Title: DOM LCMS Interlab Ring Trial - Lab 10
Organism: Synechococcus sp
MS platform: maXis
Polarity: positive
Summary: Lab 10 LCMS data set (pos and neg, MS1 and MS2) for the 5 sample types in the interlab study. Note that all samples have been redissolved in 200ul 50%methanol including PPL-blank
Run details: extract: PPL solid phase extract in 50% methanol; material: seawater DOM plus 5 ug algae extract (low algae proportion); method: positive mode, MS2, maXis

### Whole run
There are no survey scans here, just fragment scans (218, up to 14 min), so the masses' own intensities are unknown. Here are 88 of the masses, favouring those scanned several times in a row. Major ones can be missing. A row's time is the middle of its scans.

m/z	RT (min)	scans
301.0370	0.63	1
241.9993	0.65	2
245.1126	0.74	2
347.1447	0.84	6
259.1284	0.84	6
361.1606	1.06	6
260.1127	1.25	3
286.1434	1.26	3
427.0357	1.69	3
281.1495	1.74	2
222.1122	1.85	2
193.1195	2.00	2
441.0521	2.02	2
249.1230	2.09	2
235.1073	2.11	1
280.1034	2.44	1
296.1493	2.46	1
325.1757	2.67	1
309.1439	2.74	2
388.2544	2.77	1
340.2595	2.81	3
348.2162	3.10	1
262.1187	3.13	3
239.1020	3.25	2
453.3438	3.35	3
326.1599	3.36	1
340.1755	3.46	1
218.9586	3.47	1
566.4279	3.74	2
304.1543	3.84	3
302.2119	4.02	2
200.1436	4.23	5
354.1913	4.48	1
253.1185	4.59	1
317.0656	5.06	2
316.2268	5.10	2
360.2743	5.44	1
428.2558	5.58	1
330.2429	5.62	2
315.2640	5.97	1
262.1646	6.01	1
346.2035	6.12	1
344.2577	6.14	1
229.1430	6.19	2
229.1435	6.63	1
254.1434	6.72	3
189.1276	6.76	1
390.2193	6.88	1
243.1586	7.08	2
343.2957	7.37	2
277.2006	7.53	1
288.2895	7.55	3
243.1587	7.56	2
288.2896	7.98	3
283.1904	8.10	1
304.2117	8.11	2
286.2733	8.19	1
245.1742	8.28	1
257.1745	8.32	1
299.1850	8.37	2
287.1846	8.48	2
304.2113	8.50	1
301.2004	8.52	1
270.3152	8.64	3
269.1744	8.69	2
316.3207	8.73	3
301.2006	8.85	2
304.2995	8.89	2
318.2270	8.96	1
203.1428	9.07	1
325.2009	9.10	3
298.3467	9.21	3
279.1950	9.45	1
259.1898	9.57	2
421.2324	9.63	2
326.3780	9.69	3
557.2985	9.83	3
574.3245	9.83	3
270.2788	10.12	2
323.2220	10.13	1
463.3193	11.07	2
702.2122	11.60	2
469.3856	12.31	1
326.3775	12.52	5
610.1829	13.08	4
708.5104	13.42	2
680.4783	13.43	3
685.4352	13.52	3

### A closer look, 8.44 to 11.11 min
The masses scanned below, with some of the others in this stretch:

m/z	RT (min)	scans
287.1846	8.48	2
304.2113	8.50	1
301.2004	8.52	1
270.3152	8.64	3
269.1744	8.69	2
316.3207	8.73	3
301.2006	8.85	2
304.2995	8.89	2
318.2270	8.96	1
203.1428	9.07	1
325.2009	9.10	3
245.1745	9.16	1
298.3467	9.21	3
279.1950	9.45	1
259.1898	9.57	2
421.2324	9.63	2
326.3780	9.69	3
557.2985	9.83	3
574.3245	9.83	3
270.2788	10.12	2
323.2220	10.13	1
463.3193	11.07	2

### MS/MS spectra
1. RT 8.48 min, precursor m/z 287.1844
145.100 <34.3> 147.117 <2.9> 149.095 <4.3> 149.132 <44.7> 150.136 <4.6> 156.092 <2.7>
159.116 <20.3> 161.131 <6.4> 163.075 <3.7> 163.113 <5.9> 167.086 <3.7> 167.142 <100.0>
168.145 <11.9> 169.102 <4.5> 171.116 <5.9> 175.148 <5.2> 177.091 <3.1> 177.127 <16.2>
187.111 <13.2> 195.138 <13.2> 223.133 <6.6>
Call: C15H27O5+; most likely C15H26O5 as [M+H]+. No structure assigned.
Peaks: 145.100: C11H13+ | 149.095: C10H13O+ | 149.132: C11H17+ | 159.116: C12H15+ | 167.142: C11H19O+ | 171.116: C13H15+ | 175.148: C13H19+ | 177.127: C12H17O+ | 187.111: C13H15O+ | 195.138: C12H19O2+ | 223.133: C13H19O3+

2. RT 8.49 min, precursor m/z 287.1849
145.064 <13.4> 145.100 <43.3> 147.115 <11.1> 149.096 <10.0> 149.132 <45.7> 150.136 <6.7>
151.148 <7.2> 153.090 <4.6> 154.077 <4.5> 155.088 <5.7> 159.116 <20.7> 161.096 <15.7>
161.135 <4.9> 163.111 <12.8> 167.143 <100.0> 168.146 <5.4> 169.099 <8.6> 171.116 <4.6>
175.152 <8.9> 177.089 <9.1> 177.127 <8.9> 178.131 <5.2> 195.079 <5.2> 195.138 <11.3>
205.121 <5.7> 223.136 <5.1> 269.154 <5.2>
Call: C15H27O5+; most likely C15H26O5 as [M+H]+. No structure assigned.
Peaks: 145.064: C10H9O+ | 145.100: C11H13+ | 149.096: C10H13O+ | 149.132: C11H17+ | 151.148: C11H19+ | 153.090: C9H13O2+ | 159.116: C12H15+ | 167.143: C11H19O+ | 171.116: C13H15+ | 177.127: C12H17O+ | 205.121: C13H17O2+

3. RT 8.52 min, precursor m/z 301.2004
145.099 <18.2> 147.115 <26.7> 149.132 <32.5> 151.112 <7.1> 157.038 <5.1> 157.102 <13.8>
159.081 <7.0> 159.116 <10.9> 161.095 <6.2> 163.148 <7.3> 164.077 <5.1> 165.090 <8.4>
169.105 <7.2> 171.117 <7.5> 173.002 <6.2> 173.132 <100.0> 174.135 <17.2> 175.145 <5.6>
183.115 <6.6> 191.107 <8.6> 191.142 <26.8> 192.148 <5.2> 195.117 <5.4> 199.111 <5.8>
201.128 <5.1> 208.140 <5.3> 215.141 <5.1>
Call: Best ion formula, uncertain: C16H29O5+.
Peaks: 149.132: C11H17+ | 151.112: C10H15O+ | 157.102: C12H13+ | 159.081: C11H11O+ | 159.116: C12H15+ | 161.095: C11H13O+ | 163.148: C12H19+ | 165.090: C10H13O2+ | 173.132: C13H17+ | 183.115: C14H15+ | 191.142: C13H19O+ | 199.111: C14H15O+
Possible structures for C16H28O5 [M+H]+ (probability): methyl 8-[5-(2-methoxy-2-oxoethyl)oxolan-2-yl]octanoate, COC(=O)CCCCCCCC1CCC(CC(=O)OC)O1 0.11 | COC(=O)C(C)CCC1C(C)C(OC(C)=O)CCC1(C)O 0.07 | COC(=O)CC12CCC(O1)C(C)(CCCC(C)CO)OC2 0.03 | not listed 0.79

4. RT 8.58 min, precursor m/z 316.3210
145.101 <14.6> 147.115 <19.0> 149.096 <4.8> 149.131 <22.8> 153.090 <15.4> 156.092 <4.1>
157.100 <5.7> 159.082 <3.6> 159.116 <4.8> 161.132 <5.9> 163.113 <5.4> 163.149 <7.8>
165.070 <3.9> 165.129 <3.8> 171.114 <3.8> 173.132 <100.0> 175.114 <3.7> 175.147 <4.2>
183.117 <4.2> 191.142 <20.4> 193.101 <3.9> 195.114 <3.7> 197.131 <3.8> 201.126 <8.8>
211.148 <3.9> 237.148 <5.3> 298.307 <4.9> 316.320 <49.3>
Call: The ion is C19H42NO2+. This scan alone may not settle the call.

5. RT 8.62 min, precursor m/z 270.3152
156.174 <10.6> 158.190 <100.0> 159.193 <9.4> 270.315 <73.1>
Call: [M]+ of C18H40N, probably Dimethyldioctylammonium, CCCCCCCC[N+](C)(C)CCCCCCCC. Class: Organonitrogen compounds.
Peaks: 156.174: C10H22N+ | 158.190: C10H24N+ | 270.315: precursor
Possible structures for C18H40N [M]+ (probability): Dimethyldioctylammonium, CCCCCCCC[N+](C)(C)CCCCCCCC 0.83 | not listed 0.17

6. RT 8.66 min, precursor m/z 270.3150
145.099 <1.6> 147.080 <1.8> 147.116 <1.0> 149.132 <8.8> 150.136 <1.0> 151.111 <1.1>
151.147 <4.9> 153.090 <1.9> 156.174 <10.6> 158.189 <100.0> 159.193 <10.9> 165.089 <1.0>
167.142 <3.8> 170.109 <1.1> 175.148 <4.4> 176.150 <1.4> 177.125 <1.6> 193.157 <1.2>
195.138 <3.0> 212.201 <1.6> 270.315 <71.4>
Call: The ion is C18H40N+. This scan alone may not settle the call.
Peaks: 156.174: C10H22N+ | 158.189: C10H24N+ | 270.315: precursor

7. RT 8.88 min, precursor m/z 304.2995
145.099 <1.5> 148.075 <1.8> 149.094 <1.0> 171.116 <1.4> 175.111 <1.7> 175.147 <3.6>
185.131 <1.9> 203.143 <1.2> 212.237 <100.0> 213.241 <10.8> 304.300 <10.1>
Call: The ion is C21H38N+. Class: Benzene and substituted derivatives.
Peaks: 212.237: C14H30N+ | 304.300: precursor

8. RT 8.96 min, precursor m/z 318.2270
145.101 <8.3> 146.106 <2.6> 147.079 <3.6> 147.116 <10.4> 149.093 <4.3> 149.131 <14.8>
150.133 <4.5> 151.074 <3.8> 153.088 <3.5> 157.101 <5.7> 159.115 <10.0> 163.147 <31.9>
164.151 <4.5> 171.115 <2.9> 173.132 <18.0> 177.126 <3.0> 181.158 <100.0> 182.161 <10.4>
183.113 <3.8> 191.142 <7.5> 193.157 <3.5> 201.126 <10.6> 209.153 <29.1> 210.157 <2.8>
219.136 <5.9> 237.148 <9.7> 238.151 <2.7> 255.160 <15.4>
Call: Best ion formula, uncertain: C16H32NO5+.
Peaks: 145.101: C11H13+ | 147.116: C11H15+ | 149.131: C11H17+ | 157.101: C12H13+ | 159.115: C12H15+ | 163.147: C12H19+ | 173.132: C13H17+ | 181.158: C12H21O+ | 191.142: C13H19O+ | 201.126: C14H17O+ | 209.153: C13H21O2+ | 219.136: C14H19O2+ | 237.148: C14H21O3+

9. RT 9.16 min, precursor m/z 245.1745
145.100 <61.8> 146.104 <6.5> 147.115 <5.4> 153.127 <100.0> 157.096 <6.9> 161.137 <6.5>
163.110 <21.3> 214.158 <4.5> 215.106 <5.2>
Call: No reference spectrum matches. Ranked ion formulas (unconfirmed): C13H25O4+, score 0.65. If right, neutral C13H24O4, [M+H]+. If C13H25O4+: fragments: 153.127 C10H17O+, 145.100 C11H13+.

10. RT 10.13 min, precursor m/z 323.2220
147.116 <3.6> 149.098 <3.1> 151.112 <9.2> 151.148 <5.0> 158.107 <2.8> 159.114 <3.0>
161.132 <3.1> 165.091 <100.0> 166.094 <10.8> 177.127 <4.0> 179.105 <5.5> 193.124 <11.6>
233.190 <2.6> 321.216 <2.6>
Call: C19H31O4+; most likely C19H30O4 as [M+H]+. No structure assigned.
Peaks: 151.112: C10H15O+ | 151.148: C11H19+ | 165.091: C10H13O2+ | 179.105: C11H15O2+

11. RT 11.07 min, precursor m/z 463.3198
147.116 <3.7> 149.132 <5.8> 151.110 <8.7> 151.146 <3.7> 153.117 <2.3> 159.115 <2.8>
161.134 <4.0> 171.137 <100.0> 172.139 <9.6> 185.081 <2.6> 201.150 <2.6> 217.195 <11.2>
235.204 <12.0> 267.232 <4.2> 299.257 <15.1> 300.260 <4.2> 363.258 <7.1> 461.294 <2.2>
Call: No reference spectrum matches. Ranked ion formulas (unconfirmed): C23H47N2O5S+, score 0.13. By mass alone: 149.132 C11H17+.

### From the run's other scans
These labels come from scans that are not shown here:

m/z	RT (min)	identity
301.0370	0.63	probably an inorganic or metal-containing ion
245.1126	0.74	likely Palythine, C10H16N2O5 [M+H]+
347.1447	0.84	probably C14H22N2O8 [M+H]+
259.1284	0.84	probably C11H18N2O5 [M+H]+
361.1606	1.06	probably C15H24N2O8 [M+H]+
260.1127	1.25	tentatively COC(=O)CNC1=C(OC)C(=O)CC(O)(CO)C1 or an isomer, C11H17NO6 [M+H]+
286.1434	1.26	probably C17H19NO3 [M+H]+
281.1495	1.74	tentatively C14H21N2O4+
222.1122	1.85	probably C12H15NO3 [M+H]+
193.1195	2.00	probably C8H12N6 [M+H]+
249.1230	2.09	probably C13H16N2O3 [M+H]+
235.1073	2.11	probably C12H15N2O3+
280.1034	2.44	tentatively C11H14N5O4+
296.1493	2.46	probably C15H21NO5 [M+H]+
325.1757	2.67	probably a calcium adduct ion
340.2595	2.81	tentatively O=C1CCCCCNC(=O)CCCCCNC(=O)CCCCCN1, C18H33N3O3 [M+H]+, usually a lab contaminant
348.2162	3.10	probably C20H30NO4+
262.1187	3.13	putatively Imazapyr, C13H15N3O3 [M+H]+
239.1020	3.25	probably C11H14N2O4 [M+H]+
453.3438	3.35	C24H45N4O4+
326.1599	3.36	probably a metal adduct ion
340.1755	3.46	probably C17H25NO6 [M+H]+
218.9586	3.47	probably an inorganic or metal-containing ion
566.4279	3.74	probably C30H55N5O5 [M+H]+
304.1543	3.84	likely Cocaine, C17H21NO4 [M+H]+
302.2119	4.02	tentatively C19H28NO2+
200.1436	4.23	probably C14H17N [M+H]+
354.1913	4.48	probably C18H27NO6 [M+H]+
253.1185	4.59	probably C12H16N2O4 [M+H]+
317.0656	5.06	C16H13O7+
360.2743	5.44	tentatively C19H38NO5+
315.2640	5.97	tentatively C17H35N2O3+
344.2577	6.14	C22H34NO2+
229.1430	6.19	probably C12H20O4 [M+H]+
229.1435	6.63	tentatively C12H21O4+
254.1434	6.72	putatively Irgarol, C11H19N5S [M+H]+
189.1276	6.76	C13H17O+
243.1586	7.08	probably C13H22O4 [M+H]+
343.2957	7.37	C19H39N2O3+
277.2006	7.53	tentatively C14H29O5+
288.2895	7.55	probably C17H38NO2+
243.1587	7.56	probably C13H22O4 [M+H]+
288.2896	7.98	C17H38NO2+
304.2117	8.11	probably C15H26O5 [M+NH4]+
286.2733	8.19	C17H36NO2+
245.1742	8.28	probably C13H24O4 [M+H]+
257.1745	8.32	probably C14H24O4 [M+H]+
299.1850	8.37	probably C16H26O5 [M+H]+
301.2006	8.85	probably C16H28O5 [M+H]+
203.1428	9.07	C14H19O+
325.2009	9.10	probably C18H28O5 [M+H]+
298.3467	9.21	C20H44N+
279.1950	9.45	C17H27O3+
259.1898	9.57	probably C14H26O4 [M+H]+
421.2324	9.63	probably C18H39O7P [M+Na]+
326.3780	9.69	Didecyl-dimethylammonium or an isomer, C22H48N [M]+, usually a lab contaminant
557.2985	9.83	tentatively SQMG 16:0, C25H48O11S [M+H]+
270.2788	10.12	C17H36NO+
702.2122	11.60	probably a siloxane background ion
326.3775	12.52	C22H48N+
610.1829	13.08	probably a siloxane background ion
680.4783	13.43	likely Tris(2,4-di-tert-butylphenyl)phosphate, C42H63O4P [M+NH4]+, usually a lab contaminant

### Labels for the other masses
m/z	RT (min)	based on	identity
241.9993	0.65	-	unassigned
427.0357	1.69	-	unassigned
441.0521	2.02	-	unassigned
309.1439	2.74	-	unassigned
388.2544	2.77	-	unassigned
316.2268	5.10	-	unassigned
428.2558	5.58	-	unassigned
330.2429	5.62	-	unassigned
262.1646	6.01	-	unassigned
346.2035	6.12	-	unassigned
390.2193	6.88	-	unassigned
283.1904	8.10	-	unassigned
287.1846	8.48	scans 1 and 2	probably C15H26O5 [M+H]+
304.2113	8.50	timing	probably [M+NH4]+ of the molecule that gives 287.1846 (C15H26O5)
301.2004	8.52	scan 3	tentatively C16H29O5+
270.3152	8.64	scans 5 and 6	likely Dimethyldioctylammonium, C18H40N [M]+, usually a lab contaminant
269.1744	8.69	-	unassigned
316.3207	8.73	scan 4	probably C19H42NO2+
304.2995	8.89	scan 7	C21H38N+
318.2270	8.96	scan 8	tentatively C16H32NO5+
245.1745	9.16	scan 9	unassigned
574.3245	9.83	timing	probably [M+NH4]+ of the molecule that gives 557.2985 (tentatively SQMG 16:0)
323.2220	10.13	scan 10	probably C19H30O4 [M+H]+
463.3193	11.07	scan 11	unassigned
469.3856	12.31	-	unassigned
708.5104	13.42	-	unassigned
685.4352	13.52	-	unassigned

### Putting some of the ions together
- At 8.48 min, 2 masses probably come from one molecule, C15H26O5: 287.1846 [M+H]+ and 304.2113 [M+NH4]+.
- At 9.83 min, 2 masses probably come from one molecule, tentatively SQMG 16:0 (C25H48O11S): 557.2985 [M+H]+ and 574.3245 [M+NH4]+.